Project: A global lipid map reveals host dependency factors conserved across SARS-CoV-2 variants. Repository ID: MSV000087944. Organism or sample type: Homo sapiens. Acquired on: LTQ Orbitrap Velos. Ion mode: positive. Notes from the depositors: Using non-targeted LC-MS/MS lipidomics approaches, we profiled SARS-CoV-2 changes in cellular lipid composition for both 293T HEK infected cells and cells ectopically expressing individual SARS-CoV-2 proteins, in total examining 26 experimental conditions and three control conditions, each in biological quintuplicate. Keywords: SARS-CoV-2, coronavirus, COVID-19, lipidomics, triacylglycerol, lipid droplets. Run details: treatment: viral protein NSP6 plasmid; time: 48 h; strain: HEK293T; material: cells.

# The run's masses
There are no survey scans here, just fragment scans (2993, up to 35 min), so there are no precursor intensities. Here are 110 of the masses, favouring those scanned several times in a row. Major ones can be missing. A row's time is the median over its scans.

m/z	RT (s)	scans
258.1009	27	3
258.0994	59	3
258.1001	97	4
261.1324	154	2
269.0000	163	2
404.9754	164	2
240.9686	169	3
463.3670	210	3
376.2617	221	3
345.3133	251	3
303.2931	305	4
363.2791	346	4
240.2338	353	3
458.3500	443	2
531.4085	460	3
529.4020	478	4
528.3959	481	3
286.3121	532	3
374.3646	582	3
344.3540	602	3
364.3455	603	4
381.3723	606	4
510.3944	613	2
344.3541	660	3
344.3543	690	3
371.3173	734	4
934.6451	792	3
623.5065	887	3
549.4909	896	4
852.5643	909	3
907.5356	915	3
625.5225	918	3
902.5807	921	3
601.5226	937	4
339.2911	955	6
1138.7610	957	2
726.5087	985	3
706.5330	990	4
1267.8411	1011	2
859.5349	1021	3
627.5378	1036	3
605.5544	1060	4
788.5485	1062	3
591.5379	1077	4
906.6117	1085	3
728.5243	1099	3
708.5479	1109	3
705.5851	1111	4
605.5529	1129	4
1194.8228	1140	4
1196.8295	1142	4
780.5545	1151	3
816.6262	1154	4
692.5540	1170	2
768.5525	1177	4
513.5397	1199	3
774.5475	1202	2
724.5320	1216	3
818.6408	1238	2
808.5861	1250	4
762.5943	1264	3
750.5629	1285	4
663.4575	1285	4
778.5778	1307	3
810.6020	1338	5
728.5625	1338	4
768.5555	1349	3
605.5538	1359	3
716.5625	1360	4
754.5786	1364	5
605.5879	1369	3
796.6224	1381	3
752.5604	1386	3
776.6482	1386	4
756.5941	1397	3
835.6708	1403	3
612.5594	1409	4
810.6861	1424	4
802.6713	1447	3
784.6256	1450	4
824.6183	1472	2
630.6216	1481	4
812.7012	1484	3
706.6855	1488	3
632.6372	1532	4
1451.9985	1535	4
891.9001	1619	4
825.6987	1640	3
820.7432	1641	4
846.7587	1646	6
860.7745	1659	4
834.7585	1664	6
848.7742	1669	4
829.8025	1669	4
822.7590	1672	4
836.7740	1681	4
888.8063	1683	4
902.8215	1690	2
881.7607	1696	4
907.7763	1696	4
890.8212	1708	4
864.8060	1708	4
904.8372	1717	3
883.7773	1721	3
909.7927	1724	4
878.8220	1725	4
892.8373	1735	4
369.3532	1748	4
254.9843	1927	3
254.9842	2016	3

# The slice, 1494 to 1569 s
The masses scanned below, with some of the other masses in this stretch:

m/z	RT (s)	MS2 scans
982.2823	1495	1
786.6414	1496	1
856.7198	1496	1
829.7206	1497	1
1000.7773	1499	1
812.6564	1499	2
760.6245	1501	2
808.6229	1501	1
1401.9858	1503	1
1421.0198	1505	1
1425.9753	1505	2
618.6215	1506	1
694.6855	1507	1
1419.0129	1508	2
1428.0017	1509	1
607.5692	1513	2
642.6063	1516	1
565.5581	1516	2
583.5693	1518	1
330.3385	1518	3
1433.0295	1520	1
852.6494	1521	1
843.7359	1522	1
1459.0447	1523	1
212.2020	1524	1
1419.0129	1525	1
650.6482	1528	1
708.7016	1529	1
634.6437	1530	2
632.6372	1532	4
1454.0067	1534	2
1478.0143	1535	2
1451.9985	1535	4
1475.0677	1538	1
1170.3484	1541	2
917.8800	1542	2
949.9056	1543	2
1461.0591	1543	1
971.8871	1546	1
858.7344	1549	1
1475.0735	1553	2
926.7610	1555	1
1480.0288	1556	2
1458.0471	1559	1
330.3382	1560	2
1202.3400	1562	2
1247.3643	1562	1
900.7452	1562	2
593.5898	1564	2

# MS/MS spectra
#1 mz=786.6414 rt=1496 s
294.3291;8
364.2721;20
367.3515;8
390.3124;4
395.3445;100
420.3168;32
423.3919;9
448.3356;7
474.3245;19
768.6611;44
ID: Ion formula C45H89NO7P+; adduct and structure open. Likely class: Glycerophospholipids. This scan alone may not settle the call.

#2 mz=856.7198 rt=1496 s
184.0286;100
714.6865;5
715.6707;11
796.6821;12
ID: Best ion formula, uncertain: C50H99NO7P+. This scan alone may not settle the call.
Assigned peaks:
- 184.0286 C8H9O3P+•

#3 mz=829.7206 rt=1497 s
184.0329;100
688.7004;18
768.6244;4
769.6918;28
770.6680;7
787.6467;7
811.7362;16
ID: Probably PE-Cer 46:1;O2, C48H97N2O6P, as [M+H]+. This scan alone may not settle the call.
Assigned peaks:
- 688.7004 C46H90NO2+ (loss of C2H8NO4P)

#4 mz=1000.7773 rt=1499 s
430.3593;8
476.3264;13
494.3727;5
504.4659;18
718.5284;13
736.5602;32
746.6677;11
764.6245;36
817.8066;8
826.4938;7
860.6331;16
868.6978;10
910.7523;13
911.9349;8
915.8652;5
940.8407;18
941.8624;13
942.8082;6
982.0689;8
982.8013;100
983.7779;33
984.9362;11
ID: Best ion formula, uncertain: C60H107NO8P+. This scan alone may not settle the call.

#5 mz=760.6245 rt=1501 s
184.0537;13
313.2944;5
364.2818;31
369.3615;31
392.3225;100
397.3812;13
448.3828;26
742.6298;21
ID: Best ion formula, uncertain: C43H87NO7P+. This scan alone may not settle the call.

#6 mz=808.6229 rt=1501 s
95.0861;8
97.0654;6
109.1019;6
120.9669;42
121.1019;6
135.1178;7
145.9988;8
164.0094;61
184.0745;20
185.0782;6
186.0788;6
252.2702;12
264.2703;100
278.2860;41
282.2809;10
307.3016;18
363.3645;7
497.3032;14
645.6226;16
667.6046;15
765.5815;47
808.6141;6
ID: Best ion formula, uncertain: C47H87NO7P+. This scan alone may not settle the call.
Assigned peaks:
- 765.5815 C45H82O7P+ (loss of C2H5N)
- 667.6046 C45H79O3+ (loss of C2H8NO4P)
- 645.6226 C43H81O3+ (loss of C4H6NO4P)
- 363.3645 C25H47O+
- 307.3016 C21H39O+
- 282.2809 C18H36NO+
- 278.2860 C19H36N+
- 264.2703 C18H34N+
- 252.2702 C17H34N+
- 184.0745 C5H15NO4P+
- 135.1178 C10H15+
- 121.1019 C9H13+
- 109.1019 C8H13+
- 97.0654 C6H9O+
- 95.0861 C7H11+

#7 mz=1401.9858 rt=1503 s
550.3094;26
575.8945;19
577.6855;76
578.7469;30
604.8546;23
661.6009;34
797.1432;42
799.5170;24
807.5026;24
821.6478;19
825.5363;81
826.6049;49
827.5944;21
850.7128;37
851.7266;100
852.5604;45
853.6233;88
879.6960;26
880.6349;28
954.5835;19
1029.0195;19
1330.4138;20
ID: Best ion formula, uncertain: C77H143O17P2+. This ion alone may not settle the call. Much of the strong signal is not assigned to this ion.

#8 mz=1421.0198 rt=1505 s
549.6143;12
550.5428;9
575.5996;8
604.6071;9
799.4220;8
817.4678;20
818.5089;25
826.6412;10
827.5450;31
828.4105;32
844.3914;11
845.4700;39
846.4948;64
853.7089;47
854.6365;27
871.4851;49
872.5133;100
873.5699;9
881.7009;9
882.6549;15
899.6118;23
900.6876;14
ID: Best ion formula, uncertain: C77H146NO17P2+. The selected precursor is its M+2 isotope peak.

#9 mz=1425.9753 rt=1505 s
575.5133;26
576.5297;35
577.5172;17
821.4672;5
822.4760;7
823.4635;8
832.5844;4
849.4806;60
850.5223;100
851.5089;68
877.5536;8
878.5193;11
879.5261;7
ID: Best ion formula, uncertain: C77H142NaO17P2+. The selected precursor is its M+2 isotope peak.

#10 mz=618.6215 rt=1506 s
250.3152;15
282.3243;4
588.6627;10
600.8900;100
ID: Best ion formula, uncertain: C41H80NO2+. This scan alone may not settle the call. Much of the strong signal is not assigned to this ion.

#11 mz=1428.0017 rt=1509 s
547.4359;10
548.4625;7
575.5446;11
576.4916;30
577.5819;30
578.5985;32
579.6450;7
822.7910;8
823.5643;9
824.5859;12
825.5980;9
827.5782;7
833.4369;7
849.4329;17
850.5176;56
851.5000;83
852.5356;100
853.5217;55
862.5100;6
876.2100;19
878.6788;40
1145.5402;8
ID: Best ion formula, uncertain: C79H145O17P2+. This ion alone may not settle the call. Much of the strong signal is not assigned to this ion.

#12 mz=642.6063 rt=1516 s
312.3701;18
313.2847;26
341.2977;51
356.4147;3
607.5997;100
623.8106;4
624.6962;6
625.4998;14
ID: Best ion formula, uncertain: C39H80NO5+. Much of the strong signal is not assigned to this ion.

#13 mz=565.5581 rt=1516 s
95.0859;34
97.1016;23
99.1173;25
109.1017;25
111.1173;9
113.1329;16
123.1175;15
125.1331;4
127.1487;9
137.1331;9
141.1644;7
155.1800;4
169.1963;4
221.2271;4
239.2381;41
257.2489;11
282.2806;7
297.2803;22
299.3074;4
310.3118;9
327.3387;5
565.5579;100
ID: Tentative formulas, best first: C37H73O3+, score 0.85. The first would be C37H72O3 as [M+H]+. Assuming C37H73O3+: fragments: 297.2803 C19H37O2+, 257.2489 C16H33O2+, 239.2381 C16H31O+, 221.2271 C16H29+, 169.1963 C12H25+, 155.1800 C11H23+, 141.1644 C10H21+, 137.1331 C10H17+, 127.1487 C9H19+, 125.1331 C9H17+, 123.1175 C9H15+, 113.1329 C8H17+, 111.1173 C8H15+, 109.1017 C8H13+, 99.1173 C7H15+, 97.1016 C7H13+, 95.0859 C7H11+. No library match.

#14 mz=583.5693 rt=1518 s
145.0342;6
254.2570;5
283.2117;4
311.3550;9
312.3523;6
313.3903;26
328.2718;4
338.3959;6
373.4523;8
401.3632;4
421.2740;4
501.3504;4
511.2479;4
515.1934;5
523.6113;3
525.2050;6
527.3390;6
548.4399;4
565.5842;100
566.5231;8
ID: Ion formula C37H75O4+; adduct and structure open. This scan alone may not settle the call. Much of the strong signal is not assigned to this ion.

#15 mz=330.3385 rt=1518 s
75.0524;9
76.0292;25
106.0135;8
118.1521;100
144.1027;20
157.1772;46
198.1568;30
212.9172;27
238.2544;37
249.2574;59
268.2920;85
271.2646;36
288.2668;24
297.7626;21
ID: Best ion formula, uncertain: C20H44NO2+. Much of the strong signal is not assigned to this ion.

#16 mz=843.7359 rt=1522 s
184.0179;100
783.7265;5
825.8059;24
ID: Best ion formula, uncertain: C49H100N2O6P+. This scan alone may not settle the call.

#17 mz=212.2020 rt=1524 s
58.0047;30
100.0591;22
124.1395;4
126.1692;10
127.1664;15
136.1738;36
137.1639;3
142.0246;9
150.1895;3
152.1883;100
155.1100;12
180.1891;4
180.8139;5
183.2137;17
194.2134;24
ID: Best ion formula, uncertain: C13H26NO+. Much of the strong signal is not assigned to this ion.

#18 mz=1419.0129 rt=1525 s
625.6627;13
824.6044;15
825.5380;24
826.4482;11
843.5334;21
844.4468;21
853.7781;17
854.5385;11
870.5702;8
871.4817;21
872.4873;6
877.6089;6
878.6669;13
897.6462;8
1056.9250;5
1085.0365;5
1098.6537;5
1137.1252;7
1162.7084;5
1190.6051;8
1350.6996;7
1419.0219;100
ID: Best ion formula, uncertain: C77H146NO17P2+. This scan alone may not settle the call. Much of the strong signal is not assigned to this ion.

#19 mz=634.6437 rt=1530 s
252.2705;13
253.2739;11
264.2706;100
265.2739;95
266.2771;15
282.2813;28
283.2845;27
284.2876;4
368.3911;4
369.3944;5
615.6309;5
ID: Likely inorganic or metal-containing ion. This scan alone may not settle the call.

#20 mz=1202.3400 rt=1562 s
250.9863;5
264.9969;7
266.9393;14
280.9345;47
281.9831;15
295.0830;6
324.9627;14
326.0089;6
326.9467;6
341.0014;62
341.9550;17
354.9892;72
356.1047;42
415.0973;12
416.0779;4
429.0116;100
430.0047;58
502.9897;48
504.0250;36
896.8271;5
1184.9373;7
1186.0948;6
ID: Likely siloxane background ion. This scan alone may not settle the call.

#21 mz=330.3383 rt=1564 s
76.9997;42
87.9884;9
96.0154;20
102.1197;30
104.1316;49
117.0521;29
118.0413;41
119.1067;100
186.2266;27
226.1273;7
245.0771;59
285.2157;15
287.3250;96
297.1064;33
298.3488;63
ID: Ion formula C20H44NO2+; adduct and structure open. Much of the strong signal is not assigned to this ion.

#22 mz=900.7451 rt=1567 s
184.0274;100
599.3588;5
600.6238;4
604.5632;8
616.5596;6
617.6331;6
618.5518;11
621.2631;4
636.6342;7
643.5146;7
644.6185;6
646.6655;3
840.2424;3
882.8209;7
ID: Ion formula C52H103NO8P+; adduct and structure open. This scan alone may not settle the call.

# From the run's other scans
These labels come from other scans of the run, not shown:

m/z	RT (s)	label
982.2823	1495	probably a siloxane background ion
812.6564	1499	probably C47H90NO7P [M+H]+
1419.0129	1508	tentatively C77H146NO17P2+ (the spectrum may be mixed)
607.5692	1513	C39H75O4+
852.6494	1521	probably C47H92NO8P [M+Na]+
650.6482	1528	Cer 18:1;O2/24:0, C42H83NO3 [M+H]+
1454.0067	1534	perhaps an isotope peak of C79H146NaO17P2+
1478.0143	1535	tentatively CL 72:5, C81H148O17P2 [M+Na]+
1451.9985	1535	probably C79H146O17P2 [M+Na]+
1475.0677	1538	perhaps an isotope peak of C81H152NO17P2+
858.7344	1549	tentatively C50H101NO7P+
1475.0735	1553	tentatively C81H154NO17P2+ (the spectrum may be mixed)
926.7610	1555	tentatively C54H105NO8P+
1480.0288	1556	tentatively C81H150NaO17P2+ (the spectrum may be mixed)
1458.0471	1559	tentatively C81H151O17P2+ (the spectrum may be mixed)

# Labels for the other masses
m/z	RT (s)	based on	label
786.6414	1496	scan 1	probably C45H89NO7P+
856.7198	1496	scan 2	tentatively C50H99NO7P+
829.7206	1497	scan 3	likely PE-Cer 46:1;O2, C48H97N2O6P [M+H]+
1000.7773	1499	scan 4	tentatively C60H107NO8P+
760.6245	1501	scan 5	tentatively C43H87NO7P+
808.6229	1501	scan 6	tentatively C47H87NO7P+
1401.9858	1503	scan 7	tentatively C77H143O17P2+ (the spectrum may be mixed)
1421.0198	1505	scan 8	perhaps an isotope peak of C77H146NO17P2+
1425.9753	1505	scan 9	perhaps an isotope peak of C77H142NaO17P2+
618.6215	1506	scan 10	tentatively C41H80NO2+ (the spectrum may be mixed)
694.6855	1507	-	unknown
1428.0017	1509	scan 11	tentatively C79H145O17P2+ (the spectrum may be mixed)
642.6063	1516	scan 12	tentatively C39H80NO5+ (the spectrum may be mixed)
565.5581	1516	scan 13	unknown
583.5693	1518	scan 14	probably C37H75O4+ (the spectrum may be mixed)
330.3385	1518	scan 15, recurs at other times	tentatively C20H44NO2+ (the spectrum may be mixed) (perhaps background, or a peak's tail)
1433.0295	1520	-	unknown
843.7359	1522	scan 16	tentatively C49H100N2O6P+
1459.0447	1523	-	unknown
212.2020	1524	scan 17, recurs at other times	tentatively C13H26NO+ (the spectrum may be mixed) (perhaps background, or a peak's tail)
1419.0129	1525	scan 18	tentatively C77H146NO17P2+ (the spectrum may be mixed)
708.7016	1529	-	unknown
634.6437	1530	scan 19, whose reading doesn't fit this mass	unknown
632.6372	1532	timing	probably [M+H-H2O]+ of the molecule that gives 650.6482 (Cer 18:1;O2/24:0)
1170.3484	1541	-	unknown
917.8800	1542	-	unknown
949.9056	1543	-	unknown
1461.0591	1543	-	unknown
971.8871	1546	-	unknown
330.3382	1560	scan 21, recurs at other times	probably C20H44NO2+ (the spectrum may be mixed) (perhaps background, or a peak's tail)
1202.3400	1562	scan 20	probably a siloxane background ion
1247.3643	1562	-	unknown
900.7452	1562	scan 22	probably C52H103NO8P+
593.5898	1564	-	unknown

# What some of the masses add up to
- At 1528 s, 2 masses probably come from one molecule, Cer 18:1;O2/24:0 (C42H83NO3): 650.6482 [M+H]+ and 632.6372 [M+H-H2O]+.